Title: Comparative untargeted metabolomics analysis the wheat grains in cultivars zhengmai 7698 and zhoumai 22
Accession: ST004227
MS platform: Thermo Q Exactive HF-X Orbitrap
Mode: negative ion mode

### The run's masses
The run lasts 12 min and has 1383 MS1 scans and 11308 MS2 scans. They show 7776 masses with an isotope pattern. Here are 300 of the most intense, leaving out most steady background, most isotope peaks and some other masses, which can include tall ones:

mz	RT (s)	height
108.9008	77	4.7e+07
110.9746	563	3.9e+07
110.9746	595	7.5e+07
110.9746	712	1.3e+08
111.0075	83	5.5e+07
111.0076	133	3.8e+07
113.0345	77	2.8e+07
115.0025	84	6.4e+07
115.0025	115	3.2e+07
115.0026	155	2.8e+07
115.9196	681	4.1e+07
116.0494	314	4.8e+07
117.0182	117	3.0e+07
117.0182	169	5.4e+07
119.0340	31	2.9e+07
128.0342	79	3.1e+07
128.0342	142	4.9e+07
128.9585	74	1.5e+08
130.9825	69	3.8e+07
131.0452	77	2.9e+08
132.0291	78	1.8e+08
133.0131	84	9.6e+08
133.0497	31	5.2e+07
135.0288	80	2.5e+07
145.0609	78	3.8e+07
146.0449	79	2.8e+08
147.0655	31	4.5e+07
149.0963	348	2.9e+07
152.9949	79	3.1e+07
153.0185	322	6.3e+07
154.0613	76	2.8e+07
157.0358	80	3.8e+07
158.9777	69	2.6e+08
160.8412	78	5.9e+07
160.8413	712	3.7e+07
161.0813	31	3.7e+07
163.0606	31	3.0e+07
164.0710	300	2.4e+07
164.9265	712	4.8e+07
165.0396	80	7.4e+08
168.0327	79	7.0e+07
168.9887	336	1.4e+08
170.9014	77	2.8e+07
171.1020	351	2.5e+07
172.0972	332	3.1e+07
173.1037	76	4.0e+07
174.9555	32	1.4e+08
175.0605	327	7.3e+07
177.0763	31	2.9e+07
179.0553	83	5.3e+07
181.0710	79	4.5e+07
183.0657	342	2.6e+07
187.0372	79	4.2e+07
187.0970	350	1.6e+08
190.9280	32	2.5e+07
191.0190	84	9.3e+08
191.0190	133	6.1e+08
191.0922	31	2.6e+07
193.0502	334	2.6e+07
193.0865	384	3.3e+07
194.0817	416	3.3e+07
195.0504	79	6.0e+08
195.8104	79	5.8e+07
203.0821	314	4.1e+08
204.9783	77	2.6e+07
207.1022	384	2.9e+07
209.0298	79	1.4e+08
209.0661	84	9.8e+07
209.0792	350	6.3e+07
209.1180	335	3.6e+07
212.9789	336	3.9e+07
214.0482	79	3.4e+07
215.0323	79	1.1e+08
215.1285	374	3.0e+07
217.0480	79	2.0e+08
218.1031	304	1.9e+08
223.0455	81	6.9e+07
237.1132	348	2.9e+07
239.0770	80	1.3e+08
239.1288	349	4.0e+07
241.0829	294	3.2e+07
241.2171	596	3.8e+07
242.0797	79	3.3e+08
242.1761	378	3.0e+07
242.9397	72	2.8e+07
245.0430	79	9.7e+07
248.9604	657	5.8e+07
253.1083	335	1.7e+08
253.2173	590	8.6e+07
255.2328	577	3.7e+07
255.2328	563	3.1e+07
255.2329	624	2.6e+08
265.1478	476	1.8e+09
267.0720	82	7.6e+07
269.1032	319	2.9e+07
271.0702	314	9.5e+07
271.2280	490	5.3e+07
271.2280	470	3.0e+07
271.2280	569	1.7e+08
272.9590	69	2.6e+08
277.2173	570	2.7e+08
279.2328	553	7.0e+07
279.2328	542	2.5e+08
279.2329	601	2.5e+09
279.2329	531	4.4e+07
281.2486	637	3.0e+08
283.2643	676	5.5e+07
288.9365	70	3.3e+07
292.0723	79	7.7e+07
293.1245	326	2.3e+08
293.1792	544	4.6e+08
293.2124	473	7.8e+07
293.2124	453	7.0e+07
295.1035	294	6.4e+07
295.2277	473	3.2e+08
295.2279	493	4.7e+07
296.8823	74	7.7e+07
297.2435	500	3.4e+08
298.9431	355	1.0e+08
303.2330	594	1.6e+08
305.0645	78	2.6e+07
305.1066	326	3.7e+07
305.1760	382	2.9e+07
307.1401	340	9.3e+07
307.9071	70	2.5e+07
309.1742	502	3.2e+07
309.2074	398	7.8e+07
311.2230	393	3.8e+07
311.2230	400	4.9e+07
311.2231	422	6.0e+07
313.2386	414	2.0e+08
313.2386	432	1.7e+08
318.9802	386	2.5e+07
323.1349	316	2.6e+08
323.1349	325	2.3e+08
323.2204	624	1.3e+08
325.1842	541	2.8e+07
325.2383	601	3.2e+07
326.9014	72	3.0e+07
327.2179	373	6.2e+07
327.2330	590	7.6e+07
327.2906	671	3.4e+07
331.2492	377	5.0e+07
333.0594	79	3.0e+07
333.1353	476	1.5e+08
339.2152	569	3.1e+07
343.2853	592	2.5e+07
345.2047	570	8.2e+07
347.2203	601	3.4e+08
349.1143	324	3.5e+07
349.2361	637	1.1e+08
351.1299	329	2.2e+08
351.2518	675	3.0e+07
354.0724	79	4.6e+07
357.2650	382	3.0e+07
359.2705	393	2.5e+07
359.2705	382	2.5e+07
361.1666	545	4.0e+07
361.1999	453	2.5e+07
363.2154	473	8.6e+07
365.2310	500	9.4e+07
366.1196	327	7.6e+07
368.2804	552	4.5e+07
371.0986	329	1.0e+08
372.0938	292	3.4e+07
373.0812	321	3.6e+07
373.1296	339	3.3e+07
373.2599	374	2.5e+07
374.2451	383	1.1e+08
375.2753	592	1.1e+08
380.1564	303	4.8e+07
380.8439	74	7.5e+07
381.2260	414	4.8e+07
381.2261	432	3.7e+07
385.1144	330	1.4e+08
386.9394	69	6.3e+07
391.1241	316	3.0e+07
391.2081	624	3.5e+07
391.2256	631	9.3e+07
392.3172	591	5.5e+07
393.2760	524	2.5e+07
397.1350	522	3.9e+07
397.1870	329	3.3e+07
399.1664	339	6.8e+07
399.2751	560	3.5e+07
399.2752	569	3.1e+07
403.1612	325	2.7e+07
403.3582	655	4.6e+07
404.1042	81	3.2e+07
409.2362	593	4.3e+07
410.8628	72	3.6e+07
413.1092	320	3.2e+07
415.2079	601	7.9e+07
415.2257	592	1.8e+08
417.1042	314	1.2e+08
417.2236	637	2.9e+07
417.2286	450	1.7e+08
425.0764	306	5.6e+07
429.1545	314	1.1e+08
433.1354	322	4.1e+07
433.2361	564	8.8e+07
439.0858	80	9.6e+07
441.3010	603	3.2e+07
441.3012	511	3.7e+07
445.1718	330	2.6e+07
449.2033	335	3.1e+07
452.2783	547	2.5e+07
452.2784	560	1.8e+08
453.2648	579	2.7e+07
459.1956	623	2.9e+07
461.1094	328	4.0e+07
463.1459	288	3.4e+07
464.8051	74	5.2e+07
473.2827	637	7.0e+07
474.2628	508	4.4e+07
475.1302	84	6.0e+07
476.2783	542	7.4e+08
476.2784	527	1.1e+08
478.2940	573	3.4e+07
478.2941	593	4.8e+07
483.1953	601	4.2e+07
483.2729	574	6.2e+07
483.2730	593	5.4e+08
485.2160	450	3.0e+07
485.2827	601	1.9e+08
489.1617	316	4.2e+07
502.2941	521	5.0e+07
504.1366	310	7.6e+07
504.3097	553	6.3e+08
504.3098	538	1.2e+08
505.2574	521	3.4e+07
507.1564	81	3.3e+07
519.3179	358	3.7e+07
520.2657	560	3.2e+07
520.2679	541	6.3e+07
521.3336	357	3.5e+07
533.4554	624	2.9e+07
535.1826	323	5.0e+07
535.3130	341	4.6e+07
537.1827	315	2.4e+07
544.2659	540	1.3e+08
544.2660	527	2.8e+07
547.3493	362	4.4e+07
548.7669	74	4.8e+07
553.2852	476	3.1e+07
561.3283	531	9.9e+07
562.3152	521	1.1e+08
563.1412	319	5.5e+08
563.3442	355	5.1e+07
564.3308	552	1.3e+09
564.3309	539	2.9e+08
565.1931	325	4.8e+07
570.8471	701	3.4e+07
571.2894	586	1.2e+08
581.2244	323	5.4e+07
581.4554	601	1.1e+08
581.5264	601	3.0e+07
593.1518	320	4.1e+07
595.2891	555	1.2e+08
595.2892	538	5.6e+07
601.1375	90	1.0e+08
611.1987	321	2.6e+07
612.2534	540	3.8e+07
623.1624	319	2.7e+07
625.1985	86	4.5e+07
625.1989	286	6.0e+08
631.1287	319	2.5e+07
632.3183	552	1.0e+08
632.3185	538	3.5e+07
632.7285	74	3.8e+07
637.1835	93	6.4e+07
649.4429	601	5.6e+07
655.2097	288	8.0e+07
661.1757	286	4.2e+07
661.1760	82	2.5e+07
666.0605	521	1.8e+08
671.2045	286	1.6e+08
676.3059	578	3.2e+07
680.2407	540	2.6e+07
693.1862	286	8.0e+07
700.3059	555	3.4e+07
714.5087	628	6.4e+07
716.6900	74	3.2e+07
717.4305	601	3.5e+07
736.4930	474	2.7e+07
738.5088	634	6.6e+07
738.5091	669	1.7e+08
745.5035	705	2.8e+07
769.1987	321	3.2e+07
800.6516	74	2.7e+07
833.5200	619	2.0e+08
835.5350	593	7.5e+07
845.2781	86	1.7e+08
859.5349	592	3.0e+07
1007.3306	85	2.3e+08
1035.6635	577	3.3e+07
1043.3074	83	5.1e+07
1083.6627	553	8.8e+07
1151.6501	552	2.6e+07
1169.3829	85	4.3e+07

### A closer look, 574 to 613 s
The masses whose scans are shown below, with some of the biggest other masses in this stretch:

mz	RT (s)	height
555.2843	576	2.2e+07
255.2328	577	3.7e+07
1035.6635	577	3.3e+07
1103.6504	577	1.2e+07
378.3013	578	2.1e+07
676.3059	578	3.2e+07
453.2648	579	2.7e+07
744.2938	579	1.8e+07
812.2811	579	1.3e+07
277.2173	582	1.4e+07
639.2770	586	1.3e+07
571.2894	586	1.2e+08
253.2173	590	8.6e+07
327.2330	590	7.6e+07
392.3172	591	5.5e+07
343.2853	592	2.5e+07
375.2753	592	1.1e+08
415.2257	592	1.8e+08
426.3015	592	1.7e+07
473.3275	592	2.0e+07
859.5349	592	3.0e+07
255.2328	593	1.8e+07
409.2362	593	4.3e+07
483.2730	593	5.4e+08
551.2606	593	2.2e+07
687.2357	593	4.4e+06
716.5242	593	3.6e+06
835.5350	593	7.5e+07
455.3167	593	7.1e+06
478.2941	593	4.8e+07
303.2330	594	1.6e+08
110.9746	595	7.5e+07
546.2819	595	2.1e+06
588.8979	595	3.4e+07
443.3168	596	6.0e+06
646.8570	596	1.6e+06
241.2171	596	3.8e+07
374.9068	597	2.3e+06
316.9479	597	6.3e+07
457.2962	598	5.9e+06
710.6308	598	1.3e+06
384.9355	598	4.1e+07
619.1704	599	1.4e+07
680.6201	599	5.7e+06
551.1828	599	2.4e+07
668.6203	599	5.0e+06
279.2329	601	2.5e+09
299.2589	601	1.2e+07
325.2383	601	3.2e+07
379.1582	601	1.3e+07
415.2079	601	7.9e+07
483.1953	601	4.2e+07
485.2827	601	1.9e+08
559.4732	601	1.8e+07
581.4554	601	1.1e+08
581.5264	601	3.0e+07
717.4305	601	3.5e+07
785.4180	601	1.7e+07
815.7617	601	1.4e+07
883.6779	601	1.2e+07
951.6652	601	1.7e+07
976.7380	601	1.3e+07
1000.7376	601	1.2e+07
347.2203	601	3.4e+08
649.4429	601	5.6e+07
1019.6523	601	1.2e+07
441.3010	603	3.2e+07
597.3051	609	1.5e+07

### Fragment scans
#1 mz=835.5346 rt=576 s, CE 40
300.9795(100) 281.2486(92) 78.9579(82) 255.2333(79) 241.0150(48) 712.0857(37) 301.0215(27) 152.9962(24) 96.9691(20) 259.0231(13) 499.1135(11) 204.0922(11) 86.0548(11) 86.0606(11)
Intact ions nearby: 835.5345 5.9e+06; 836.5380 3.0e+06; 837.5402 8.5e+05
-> The ion is C43H80O13P-.

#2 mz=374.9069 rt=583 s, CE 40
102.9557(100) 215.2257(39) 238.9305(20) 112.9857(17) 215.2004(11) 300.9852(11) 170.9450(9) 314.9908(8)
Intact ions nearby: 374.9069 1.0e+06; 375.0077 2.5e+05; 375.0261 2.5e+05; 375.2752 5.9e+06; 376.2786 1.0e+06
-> Likely salt cluster ion: C5H5O10ClNa5-. This scan alone may not settle the call. Confidence 0.95. The spectrum may be mixed.

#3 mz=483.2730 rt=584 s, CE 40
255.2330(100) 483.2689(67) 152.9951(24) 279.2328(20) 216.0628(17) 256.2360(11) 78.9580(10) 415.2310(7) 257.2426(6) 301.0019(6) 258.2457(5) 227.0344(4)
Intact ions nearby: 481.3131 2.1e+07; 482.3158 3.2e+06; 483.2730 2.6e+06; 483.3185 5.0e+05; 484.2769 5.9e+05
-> Best ion formula, uncertain: C22H44O9P-. This scan alone may not settle the call.

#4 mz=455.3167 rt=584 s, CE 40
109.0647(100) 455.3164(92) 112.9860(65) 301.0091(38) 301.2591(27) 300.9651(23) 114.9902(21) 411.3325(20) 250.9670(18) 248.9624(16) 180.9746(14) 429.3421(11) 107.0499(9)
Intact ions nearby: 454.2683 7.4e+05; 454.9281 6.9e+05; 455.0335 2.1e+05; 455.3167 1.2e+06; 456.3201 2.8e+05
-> The ion is C29H43O4-. This scan alone may not settle the call. Some main peaks are unassigned, so the spectrum may be mixed. The spectrum may be mixed.

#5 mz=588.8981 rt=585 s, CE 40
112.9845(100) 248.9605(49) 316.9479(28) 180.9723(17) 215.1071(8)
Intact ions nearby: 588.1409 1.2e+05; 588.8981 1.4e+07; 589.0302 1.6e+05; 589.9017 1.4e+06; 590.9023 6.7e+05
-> Likely inorganic or metal-containing ion. Confidence 0.80.

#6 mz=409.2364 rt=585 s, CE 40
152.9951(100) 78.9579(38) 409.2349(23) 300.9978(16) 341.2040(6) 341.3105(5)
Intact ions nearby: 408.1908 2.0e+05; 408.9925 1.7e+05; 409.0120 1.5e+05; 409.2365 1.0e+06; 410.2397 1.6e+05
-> Likely the lipid LPA 16:0 (C19H39O7P, [M-H]-). Confidence 0.82.
Peaks:
78.9579 = O3P-
152.9951 = C3H6O5P-
409.2349 = C19H38O7P- precursor

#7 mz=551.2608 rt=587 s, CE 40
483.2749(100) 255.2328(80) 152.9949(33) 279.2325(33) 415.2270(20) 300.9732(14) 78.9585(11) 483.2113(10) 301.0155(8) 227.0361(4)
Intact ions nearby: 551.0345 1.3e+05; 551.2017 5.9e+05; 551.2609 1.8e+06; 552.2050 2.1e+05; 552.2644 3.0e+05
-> Best ion formula, uncertain: C23H45NaO11P-. Another ion of the same compound would help confirm this.

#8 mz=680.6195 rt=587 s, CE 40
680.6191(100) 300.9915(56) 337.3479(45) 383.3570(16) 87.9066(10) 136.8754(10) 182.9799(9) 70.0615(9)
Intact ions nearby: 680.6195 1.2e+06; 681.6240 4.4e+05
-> Best ion formula, uncertain: C42H82NO5-. This scan alone may not settle the call.

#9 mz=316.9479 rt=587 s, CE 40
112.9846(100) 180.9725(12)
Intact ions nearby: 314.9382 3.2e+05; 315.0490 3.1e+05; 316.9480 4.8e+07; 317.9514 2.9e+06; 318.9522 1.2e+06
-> Likely salt cluster ion: C5HO6F6Na2-. Confidence 0.95.

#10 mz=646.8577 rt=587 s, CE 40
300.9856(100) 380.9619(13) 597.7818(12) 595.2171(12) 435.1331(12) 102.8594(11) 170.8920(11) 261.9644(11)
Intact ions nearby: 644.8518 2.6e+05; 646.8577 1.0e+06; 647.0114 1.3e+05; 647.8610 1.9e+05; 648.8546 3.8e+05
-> Likely inorganic or metal-containing ion. Confidence 0.65.

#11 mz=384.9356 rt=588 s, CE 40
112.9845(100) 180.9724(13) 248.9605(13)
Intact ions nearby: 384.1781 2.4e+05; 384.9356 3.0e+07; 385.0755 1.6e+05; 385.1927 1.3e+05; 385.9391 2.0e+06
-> Likely salt cluster ion: C6O6F9Na2-. Confidence 0.96.

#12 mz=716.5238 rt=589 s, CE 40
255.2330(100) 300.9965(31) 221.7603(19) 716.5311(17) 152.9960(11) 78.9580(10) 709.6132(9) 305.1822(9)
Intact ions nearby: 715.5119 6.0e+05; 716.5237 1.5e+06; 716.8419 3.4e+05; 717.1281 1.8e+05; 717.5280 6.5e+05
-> Best ion formula, uncertain: C39H75NO8P-.

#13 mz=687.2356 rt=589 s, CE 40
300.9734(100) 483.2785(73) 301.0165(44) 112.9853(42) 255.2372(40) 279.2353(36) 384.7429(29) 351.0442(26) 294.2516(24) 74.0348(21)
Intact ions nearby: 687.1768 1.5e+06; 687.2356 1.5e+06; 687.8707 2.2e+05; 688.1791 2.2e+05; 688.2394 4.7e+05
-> Tentative formulas, best first: C35H38F3N2O7S-, score 0.99. Top candidate: [M-H]- of C35H39F3N2O7S. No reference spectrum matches. The spectrum may be mixed.

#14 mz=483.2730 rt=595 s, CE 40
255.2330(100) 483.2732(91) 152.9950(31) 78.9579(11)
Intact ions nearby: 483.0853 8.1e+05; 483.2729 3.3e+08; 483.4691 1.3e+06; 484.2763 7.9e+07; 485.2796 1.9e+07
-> LPG 16:0, C22H45O9P, [M-H]- (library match).
Peaks:
78.9579 = O3P-
152.9950 = C3H6O5P-
483.2732 = C22H44O9P- precursor

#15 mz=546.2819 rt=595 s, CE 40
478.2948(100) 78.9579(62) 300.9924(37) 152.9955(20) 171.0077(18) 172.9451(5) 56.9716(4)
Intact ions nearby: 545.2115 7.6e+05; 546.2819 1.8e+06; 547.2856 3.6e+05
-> Best ion formula, uncertain: C24H46NNaO9P-. Another ion of the same compound would help confirm this.

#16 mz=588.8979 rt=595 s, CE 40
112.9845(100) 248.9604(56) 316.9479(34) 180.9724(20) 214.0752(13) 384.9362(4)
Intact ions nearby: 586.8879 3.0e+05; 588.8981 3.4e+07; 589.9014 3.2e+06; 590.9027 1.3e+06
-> Likely inorganic or metal-containing ion. Confidence 0.80.

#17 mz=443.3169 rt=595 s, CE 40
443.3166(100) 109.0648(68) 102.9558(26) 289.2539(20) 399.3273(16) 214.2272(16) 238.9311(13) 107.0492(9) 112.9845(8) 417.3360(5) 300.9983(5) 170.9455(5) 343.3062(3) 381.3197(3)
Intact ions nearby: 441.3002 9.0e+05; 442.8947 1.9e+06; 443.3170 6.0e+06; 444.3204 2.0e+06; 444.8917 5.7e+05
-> C28H43O4-; most likely C28H44O4 as [M-H]-. No structure assigned.

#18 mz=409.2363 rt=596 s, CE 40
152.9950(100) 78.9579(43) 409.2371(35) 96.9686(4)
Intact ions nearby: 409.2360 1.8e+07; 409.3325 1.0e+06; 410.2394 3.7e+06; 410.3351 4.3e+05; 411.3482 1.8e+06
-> Likely the lipid LPA 16:0 (C19H39O7P, [M-H]-). Confidence 0.84.
Peaks:
78.9579 = O3P-
96.9686 = H2O4P-
152.9950 = C3H6O5P-
409.2371 = C19H38O7P- precursor

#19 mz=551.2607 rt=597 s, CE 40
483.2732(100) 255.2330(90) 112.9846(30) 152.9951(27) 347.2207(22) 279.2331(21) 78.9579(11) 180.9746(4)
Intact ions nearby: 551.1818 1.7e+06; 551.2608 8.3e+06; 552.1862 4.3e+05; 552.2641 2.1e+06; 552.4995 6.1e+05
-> Comes out with scan 14, and the two masses fit one molecule, C22H45O9P, as [M-H]- there and [M-H+HCOONa]- here. The ion is then C23H45NaO11P-.

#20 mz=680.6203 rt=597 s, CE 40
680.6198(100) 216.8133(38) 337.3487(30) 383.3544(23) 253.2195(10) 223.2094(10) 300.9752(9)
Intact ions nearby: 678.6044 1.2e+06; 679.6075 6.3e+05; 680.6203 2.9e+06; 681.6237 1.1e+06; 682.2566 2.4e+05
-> The ion is C42H82NO5-.

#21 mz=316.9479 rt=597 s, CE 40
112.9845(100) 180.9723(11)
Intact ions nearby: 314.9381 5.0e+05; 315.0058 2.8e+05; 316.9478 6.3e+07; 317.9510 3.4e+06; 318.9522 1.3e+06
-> Likely salt cluster ion: C5HO6F6Na2-. Confidence 0.95.

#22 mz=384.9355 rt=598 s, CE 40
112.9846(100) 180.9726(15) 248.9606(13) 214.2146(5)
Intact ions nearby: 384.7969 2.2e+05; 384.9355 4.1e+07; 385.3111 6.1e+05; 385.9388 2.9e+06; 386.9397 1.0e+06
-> Likely salt cluster ion: C6O6F9Na2-. Confidence 0.96.

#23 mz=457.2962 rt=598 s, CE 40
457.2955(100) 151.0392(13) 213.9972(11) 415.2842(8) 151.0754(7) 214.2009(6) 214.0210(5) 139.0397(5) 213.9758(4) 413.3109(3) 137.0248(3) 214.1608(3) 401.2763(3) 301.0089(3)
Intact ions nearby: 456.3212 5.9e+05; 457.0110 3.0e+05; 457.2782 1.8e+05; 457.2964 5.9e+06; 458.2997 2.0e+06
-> C28H41O5-; most likely C28H42O5 as [M-H]-. No structure assigned.

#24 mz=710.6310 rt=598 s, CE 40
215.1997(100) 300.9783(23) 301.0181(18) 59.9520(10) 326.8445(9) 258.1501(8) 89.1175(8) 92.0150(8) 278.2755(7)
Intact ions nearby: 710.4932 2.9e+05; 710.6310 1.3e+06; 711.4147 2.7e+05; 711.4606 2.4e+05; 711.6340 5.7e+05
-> Best ion formula, uncertain: C43H84NO6-. Confidence 0.57.
Peaks:
215.1997 = C13H27O2-

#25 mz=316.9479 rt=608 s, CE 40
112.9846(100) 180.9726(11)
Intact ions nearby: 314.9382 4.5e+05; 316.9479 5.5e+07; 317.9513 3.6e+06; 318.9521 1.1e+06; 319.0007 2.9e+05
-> Likely salt cluster ion: C5HO6F6Na2-. Confidence 0.95.

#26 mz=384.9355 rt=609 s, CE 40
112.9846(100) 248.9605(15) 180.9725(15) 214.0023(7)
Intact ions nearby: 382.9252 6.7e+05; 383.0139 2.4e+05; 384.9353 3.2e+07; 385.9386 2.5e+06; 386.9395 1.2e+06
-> Likely salt cluster ion: C6O6F9Na2-. Confidence 0.96.

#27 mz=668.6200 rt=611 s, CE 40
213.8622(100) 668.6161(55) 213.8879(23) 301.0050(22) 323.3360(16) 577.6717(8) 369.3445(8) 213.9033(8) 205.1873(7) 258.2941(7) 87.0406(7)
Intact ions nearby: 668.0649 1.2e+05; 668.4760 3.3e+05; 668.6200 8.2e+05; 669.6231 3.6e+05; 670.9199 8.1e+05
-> Best ion formula, uncertain: C41H82NO5-. Some main peaks are unassigned, so the spectrum may be mixed.

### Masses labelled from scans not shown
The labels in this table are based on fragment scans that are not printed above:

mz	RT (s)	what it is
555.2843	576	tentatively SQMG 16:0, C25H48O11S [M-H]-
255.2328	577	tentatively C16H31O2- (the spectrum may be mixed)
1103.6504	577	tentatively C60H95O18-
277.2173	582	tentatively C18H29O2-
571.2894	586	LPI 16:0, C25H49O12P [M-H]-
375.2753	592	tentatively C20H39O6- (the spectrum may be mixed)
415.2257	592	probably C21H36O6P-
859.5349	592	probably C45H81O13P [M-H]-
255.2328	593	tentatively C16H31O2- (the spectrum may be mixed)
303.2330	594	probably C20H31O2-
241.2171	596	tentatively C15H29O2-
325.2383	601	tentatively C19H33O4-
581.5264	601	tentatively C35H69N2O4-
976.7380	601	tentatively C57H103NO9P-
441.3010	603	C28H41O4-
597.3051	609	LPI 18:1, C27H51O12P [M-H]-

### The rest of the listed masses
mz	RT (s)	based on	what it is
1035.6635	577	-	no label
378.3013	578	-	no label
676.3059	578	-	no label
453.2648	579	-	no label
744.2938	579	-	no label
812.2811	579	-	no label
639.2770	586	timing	probably [M-H+HCOONa]- of the molecule that gives 571.2894 (LPI 16:0)
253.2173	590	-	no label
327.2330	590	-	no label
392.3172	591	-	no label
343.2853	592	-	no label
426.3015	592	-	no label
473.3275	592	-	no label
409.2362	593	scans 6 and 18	likely LPA 16:0, C19H39O7P [M-H]-
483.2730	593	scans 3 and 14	putatively LPG 16:0, C22H45O9P [M-H]-
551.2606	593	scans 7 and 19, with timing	probably [M-H+HCOONa]- of the molecule that gives 483.2730 (putatively LPG 16:0)
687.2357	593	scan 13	no label
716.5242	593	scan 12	tentatively C39H75NO8P-
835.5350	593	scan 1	probably C43H80O13P-
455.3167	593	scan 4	probably C29H43O4- (the spectrum may be mixed)
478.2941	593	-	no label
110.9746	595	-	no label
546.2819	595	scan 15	tentatively C24H46NNaO9P-
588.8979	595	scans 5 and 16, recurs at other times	probably an inorganic or metal-containing ion (perhaps background, or a peak's tail)
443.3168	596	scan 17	probably C28H44O4 [M-H]-
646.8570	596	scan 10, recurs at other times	probably an inorganic or metal-containing ion (perhaps background, or a peak's tail)
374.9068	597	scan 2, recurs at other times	probably a salt cluster ion (perhaps background, or a peak's tail)
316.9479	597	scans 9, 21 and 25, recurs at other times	probably a salt cluster ion (perhaps background, or a peak's tail)
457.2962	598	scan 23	probably C28H42O5 [M-H]-
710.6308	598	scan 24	tentatively C43H84NO6-
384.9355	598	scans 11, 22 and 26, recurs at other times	probably a salt cluster ion (perhaps background, or a peak's tail)
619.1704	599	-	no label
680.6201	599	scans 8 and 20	tentatively C42H82NO5-
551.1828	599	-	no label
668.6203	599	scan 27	tentatively C41H82NO5- (the spectrum may be mixed)
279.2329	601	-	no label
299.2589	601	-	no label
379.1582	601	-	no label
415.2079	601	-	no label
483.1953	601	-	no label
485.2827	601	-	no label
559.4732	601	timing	probably [2M-H]- of the molecule that gives 325.2383 (tentatively C18H32O2)
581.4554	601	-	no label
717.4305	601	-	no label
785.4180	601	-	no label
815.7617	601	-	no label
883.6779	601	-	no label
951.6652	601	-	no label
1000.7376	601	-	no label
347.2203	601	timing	probably [M-H+HCOONa]- of the molecule that gives 325.2383 (tentatively C18H32O2)
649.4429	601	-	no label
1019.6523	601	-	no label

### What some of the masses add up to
- At 586 s, 2 masses probably come from one molecule, LPI 16:0 (C25H49O12P): 571.2894 [M-H]- and 639.2770 [M-H+HCOONa]-.
- At 593 s, 2 masses probably come from one molecule, putatively LPG 16:0 (C22H45O9P): 483.2730 [M-H]- and 551.2606 [M-H+HCOONa]-.
- At 601 s, 3 masses probably come from one molecule, C18H32O2: 325.2383 [M+HCOO]-, 347.2203 [M-H+HCOONa]- and 559.4732 [2M-H]-.